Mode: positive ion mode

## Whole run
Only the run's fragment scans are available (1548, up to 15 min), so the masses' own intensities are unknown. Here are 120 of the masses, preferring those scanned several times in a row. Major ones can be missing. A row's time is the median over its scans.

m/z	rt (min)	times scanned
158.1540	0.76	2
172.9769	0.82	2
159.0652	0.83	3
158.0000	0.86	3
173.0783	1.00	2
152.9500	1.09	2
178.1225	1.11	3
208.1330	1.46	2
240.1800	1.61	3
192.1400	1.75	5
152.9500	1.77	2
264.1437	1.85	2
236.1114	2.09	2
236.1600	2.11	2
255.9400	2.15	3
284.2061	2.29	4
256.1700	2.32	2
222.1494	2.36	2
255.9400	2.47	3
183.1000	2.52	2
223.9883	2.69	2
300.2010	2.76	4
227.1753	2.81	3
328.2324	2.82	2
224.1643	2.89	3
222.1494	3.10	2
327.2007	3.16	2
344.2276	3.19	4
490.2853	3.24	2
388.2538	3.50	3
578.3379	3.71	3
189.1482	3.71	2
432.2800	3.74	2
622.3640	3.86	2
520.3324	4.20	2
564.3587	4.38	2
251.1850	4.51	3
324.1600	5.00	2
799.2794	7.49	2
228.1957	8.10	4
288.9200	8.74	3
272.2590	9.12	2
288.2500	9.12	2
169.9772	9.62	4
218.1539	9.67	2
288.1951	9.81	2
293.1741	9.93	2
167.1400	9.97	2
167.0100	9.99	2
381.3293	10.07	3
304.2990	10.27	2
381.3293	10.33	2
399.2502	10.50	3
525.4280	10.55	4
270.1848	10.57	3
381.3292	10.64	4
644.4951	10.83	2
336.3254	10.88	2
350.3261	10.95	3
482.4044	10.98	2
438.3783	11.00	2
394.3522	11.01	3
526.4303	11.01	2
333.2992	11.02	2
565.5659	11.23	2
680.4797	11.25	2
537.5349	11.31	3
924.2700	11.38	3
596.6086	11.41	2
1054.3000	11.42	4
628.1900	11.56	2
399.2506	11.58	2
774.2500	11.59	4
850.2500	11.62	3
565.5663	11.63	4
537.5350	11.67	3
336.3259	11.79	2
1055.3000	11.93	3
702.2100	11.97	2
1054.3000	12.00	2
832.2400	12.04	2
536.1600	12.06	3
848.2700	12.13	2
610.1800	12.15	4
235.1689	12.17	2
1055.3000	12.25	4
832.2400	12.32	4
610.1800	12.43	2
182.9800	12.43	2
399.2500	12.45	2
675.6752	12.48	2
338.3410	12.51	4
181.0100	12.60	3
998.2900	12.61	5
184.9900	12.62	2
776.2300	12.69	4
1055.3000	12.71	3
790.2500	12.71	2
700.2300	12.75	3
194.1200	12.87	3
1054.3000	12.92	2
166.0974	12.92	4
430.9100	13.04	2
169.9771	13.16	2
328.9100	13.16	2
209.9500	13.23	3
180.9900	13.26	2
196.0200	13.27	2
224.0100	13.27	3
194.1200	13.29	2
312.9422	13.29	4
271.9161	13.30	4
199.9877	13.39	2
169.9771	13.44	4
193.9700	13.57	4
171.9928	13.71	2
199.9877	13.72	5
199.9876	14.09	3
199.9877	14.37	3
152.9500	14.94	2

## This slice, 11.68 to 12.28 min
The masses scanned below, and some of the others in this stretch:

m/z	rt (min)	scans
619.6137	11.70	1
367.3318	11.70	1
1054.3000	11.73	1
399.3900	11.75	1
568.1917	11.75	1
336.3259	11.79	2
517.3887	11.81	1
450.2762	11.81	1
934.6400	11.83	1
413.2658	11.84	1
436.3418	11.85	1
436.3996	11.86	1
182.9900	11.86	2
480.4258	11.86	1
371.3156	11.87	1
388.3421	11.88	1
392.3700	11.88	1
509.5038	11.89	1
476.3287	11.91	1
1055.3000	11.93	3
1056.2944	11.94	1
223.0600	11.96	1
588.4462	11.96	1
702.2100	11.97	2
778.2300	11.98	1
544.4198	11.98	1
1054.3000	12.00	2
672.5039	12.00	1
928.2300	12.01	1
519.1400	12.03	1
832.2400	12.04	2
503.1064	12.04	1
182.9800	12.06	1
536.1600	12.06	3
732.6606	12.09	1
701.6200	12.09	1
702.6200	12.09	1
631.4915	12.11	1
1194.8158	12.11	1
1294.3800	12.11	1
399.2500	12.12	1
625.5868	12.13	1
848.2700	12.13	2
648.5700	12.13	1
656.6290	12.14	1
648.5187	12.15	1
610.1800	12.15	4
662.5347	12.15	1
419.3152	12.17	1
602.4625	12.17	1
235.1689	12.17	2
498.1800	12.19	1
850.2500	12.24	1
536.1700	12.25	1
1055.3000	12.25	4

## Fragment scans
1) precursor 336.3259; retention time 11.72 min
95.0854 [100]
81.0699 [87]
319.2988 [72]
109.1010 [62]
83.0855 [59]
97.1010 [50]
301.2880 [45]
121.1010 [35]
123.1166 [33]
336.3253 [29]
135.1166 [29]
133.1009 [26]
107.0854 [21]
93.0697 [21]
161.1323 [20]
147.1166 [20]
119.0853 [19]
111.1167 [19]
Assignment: Composition C22H42NO+; not identified further. Confidence 0.99.

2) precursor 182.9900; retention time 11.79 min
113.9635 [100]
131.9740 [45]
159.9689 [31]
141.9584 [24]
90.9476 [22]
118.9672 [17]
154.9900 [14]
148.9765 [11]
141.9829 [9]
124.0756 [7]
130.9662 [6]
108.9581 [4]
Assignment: Likely inorganic or metal-containing ion. Confidence 0.80.

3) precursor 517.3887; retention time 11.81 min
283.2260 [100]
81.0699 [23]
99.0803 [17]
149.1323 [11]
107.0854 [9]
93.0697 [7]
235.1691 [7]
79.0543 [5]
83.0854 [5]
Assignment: Tentative composition C32H53O5+. Confidence 0.81.

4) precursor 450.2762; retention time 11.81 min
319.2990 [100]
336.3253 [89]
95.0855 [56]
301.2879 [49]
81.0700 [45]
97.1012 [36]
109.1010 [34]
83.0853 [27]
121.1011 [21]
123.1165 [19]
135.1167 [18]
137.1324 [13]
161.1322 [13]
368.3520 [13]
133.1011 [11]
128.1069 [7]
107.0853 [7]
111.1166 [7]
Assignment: Small ions: 109.1010 C8H13+, 97.1012 C7H13+, 95.0855 C7H11+, 83.0853 C6H11+, 81.0700 C6H9+. No formula scored well. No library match.

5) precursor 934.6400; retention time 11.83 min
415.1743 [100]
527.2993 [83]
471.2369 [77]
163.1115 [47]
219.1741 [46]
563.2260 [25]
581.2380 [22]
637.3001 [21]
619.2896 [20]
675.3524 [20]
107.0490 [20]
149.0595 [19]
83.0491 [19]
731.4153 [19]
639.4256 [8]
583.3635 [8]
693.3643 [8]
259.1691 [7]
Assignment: [M+NH4]+ of C56H84O10, probably CC(C)(C)c1cc(CCC(=O)OCC(CO)(COC(=O)CCc2cc(C(C)(C)C)c(O)c(C(C)(C)C)c2)COC(=O)CCc2cc(C(C)(C)C)c(O)c(C(C)(C)C)c2)cc(C(C)(C)C)c1O. Confidence 0.75.
Structure candidates for C56H84O10 [M+NH4]+, most likely first: CC(C)(C)c1cc(CCC(=O)OCC(CO)(COC(=O)CCc2cc(C(C)(C)C)c(O)c(C(C)(C)C)c2)COC(=O)CCc2cc(C(C)(C)C)c(O)c(C(C)(C)C)c2)cc(C(C)(C)C)c1O (0.75); something else (0.25)

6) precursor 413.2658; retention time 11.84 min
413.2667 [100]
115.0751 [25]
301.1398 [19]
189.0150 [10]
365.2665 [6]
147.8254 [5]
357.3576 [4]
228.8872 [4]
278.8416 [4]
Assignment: Assigned ions: 301.1398 C16H22NaO4+, 189.0150 C8H6NaO4+, 115.0751 C6H11O2+. [M+Na]+ of C24H38O4; a weak lead is Dioctyl Phthalate, CCCCCCCCOC(=O)c1ccccc1C(=O)OCCCCCCCC or something close to it. Confidence 0.61. Likely class: Benzene and substituted derivatives.

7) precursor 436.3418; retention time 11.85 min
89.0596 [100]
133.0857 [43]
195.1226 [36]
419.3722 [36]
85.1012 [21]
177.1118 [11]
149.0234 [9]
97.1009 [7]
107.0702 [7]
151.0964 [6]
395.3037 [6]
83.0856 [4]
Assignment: Tentative composition C26H46NO4+. A better scan would help confirm this. Confidence 0.82.

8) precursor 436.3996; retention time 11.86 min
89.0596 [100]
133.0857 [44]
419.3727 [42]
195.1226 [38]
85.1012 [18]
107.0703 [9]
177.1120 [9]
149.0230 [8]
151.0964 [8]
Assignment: Precursor loses NH3 to 419.3727. Assigned ions: 419.3727 C24H51O5+, 195.1226 C8H19O5+, 107.0703 C4H11O3+, 85.1012 C6H13+. [M+NH4]+ of C24H50O5; probably 2-[2-[2-(2-hexadecoxyethoxy)ethoxy]ethoxy]ethanol, CCCCCCCCCCCCCCCCOCCOCCOCCOCCO or a near isomer. Confidence 0.73.

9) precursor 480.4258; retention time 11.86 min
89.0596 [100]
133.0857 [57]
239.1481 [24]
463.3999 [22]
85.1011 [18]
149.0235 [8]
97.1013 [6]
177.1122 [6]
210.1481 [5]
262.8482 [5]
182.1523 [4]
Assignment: Precursor loses NH3 to 463.3999. Peaks explained: 463.3999 C26H55O6+, 239.1481 C10H23O6+, 210.1481 C12H20NO2+, 97.1013 C7H13+, 85.1011 C6H13+. [M+NH4]+ of C26H54O6; a weak lead is 2-[2-[2-[2-(2-hexadecoxyethoxy)ethoxy]ethoxy]ethoxy]ethanol, CCCCCCCCCCCCCCCCOCCOCCOCCOCCOCCO or something close to it. Confidence 0.68.

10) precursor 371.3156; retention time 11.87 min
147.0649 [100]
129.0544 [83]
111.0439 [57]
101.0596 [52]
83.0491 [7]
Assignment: Fragment formulas: 147.0649 C6H11O4+, 129.0544 C6H9O3+. [M+H]+ of C22H42O4, probably Di(2-ethylhexyl) adipate, CCCCC(CC)COC(=O)CCCCC(=O)OCC(CC)CCCC. Confidence 0.75.
Structure candidates for C22H42O4 [M+H]+, most likely first: Di(2-ethylhexyl) adipate, CCCCC(CC)COC(=O)CCCCC(=O)OCC(CC)CCCC (0.75); Dioctyl adipate, CCCCCCCCOC(=O)CCCCC(=O)OCCCCCCCC (0.07); something else (0.18)

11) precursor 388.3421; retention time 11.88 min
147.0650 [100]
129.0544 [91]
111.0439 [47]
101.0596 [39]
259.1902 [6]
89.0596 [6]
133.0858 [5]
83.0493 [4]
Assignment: Elutes with scan 10, and the two masses fit one molecule, C22H42O4, as [M+H]+ there and [M+NH4]+ here. So this ion is probably C22H46NO4+.

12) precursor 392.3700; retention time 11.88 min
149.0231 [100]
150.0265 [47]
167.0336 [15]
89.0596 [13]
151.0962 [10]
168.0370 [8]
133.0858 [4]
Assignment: Small ions: 151.0962 C6H15O4+, 89.0596 C4H9O2+. No formula scored well. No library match.

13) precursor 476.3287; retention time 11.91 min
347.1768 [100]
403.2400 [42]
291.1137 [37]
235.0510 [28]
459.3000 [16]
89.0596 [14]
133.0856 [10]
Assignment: Fragments: 459.3000 C28H44O3P+, 403.2400 C24H36O3P+, 347.1768 C20H28O3P+, 291.1137 C16H20O3P+, 235.0510 C12H12O3P+. [M+NH4]+ of C28H43O3P; best candidate, uncertain: bis(2,4-ditert-butylphenyl) hydrogen phosphite, CC(C)(C)c1ccc(OP(O)Oc2ccc(C(C)(C)C)cc2C(C)(C)C)c(C(C)(C)C)c1. Confidence 0.55. Likely class: Benzene and substituted derivatives.
Structure candidates for C28H43O3P [M+NH4]+, most likely first: bis(2,4-ditert-butylphenyl) hydrogen phosphite, CC(C)(C)c1ccc(OP(O)Oc2ccc(C(C)(C)C)cc2C(C)(C)C)c(C(C)(C)C)c1 (0.55); something else (0.45)

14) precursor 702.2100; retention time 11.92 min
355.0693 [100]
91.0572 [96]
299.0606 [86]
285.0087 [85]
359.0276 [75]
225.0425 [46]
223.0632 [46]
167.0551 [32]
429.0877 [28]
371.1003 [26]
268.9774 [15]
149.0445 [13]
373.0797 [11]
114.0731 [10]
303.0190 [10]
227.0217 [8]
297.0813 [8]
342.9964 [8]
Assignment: Likely siloxane background ion. Confidence 0.95.

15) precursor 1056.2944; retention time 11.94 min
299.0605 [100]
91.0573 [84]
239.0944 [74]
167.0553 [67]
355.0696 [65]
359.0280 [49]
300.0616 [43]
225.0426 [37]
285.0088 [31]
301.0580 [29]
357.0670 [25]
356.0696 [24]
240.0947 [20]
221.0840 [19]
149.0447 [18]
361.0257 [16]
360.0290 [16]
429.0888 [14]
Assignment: Likely siloxane background ion. Confidence 0.95.

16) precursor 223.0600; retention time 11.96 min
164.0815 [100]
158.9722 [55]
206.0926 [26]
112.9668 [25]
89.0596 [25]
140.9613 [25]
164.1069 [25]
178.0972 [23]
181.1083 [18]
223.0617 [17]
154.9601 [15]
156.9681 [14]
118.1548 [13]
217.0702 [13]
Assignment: No formula scored well. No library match.

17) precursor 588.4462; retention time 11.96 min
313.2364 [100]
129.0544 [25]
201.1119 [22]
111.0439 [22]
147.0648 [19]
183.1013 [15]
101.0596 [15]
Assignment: Ion C32H62NO8+, likely [M+NH4]+ of C32H58O8; structure open. Confidence 0.98.

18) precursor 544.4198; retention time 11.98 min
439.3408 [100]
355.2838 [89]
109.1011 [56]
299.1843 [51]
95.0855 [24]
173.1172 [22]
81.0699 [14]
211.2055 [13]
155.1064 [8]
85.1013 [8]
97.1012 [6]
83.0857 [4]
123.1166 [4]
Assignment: Tentative composition C30H58NO7+.

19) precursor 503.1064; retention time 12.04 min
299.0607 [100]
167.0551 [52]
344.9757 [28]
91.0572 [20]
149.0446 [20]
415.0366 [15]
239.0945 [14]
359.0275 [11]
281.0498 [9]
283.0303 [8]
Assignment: Likely siloxane background ion. Confidence 0.95.

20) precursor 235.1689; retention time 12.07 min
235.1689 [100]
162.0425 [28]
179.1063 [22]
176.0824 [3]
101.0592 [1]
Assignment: Precursor loses C4H8 to 179.1063. Composition C15H23O2+; not identified further.

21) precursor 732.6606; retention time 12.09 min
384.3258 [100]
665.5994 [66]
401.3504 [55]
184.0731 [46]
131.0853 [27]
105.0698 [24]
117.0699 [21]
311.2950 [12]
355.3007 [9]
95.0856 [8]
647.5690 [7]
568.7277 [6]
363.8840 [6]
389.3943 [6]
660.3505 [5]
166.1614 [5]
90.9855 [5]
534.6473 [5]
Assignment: Small ions: 131.0853 C10H11+, 117.0699 C9H9+, 105.0698 C8H9+, 95.0856 C7H11+. Tentative formulas, best first: C45H86N3O4+, score 0.19. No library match.

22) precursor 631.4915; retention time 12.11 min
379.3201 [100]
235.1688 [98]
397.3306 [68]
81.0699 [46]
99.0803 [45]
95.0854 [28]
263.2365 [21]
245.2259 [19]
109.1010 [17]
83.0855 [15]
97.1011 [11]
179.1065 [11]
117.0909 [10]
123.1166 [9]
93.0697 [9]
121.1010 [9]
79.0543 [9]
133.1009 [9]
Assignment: Tentative composition C39H67O6+. Another ion of the same compound would help confirm this. Confidence 0.63.

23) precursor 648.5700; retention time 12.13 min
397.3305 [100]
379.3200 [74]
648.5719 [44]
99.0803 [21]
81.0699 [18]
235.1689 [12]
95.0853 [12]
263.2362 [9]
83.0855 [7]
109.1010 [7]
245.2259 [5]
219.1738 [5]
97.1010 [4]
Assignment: Small ions: 109.1010 C8H13+, 99.0803 C6H11O+, 95.0853 C7H11+, 83.0855 C6H11+, 81.0699 C6H9+. No formula scored well. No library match.

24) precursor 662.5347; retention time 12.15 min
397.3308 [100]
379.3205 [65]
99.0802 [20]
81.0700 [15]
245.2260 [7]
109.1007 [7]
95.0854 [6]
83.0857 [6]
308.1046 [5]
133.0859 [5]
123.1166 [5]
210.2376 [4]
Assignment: Tentative composition C40H72NO6+. Confidence 0.61.

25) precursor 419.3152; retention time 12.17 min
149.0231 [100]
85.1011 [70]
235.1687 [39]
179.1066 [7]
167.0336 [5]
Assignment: Assigned ions: 235.1687 C15H23O2+, 179.1066 C11H15O2+, 149.0231 C8H5O3+, 85.1011 C6H13+. [M+H]+ of C26H42O4; a weak lead is Diisononyl phthalate, CC(C)CCCCCCOC(=O)c1ccccc1C(=O)OCCCCCCC(C)C or something close to it. Confidence 0.51.

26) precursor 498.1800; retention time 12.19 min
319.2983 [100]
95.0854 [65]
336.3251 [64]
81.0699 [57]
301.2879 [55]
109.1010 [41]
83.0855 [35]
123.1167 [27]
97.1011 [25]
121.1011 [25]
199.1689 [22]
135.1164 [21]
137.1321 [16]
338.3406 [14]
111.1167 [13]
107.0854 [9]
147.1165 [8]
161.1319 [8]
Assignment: Small ions: 123.1167 C9H15+, 109.1010 C8H13+, 95.0854 C7H11+, 83.0855 C6H11+, 81.0699 C6H9+. No formula scored well. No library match.

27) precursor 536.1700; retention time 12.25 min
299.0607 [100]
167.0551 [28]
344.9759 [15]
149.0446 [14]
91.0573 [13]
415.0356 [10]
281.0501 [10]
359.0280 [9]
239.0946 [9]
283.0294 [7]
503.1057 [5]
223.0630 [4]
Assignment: Likely siloxane background ion. Confidence 0.95.

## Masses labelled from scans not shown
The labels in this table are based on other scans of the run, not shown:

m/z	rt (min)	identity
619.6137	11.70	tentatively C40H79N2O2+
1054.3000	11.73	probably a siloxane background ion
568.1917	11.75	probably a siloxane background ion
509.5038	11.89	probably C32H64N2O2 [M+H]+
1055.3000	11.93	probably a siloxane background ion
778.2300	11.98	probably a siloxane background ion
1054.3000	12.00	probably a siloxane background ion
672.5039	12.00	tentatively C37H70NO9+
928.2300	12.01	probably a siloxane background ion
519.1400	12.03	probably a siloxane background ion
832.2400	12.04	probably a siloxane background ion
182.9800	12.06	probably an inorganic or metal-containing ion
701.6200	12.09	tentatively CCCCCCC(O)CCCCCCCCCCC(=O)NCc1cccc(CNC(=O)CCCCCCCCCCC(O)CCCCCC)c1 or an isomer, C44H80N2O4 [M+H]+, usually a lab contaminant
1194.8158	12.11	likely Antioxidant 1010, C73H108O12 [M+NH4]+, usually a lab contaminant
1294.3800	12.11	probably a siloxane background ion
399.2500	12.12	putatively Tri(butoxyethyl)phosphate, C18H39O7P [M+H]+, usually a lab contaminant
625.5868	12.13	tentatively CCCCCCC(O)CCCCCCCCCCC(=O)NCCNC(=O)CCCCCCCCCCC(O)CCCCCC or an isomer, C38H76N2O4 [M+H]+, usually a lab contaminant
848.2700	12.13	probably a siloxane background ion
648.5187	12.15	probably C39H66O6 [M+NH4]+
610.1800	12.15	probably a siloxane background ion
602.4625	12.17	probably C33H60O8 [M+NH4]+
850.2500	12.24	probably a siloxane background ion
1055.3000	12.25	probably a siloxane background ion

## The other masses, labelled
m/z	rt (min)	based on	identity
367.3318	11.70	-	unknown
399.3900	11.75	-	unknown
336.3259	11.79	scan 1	C22H42NO+
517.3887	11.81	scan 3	tentatively C32H53O5+
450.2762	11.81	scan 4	unknown
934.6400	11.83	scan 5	likely CC(C)(C)c1cc(CCC(=O)OCC(CO)(COC(=O)CCc2cc(C(C)(C)C)c(O)c(C(C)(C)C)c2)COC(=O)CCc2cc(C(C)(C)C)c(O)c(C(C)(C)C)c2)cc(C(C)(C)C)c1O, C56H84O10 [M+NH4]+, usually a lab contaminant
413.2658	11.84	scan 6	tentatively Dioctyl Phthalate or an isomer, C24H38O4 [M+Na]+, usually a lab contaminant
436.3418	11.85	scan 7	tentatively C26H46NO4+
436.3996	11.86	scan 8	likely 2-[2-[2-(2-hexadecoxyethoxy)ethoxy]ethoxy]ethanol or an isomer, C24H50O5 [M+NH4]+, usually a lab contaminant
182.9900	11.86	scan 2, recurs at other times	probably an inorganic or metal-containing ion (perhaps background, or a peak's tail)
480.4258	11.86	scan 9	tentatively 2-[2-[2-[2-(2-hexadecoxyethoxy)ethoxy]ethoxy]ethoxy]ethanol or an isomer, C26H54O6 [M+NH4]+, usually a lab contaminant
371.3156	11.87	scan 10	likely Di(2-ethylhexyl) adipate, C22H42O4 [M+H]+, usually a lab contaminant
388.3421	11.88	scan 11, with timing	probably [M+NH4]+ of the molecule that gives 371.3156 (likely Di(2-ethylhexyl) adipate), usually a lab contaminant
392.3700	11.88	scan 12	unknown
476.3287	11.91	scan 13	tentatively bis(2,4-ditert-butylphenyl) hydrogen phosphite, C28H43O3P [M+NH4]+, usually a lab contaminant
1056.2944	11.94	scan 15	probably a siloxane background ion
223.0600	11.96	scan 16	unknown
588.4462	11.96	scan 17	probably C32H58O8 [M+NH4]+
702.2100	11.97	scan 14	probably a siloxane background ion
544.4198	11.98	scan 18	tentatively C30H58NO7+
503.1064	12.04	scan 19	probably a siloxane background ion
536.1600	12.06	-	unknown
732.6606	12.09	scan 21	unknown
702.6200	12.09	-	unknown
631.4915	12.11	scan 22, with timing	probably [M+H]+ of the molecule that gives 648.5187 (C39H66O6)
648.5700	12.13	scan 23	unknown
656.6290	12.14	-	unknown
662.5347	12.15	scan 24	tentatively C40H72NO6+
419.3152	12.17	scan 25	tentatively Diisononyl phthalate or an isomer, C26H42O4 [M+H]+, usually a lab contaminant
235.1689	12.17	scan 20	probably C15H23O2+
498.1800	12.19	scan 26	unknown
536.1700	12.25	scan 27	probably a siloxane background ion

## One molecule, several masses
- At 11.87 min, 2 masses probably come from one molecule, likely Di(2-ethylhexyl) adipate (C22H42O4), usually a lab contaminant: 371.3156 [M+H]+ and 388.3421 [M+NH4]+.
- At 12.15 min, 2 masses probably come from one molecule, C39H66O6: 648.5187 [M+NH4]+ and 631.4915 [M+H]+.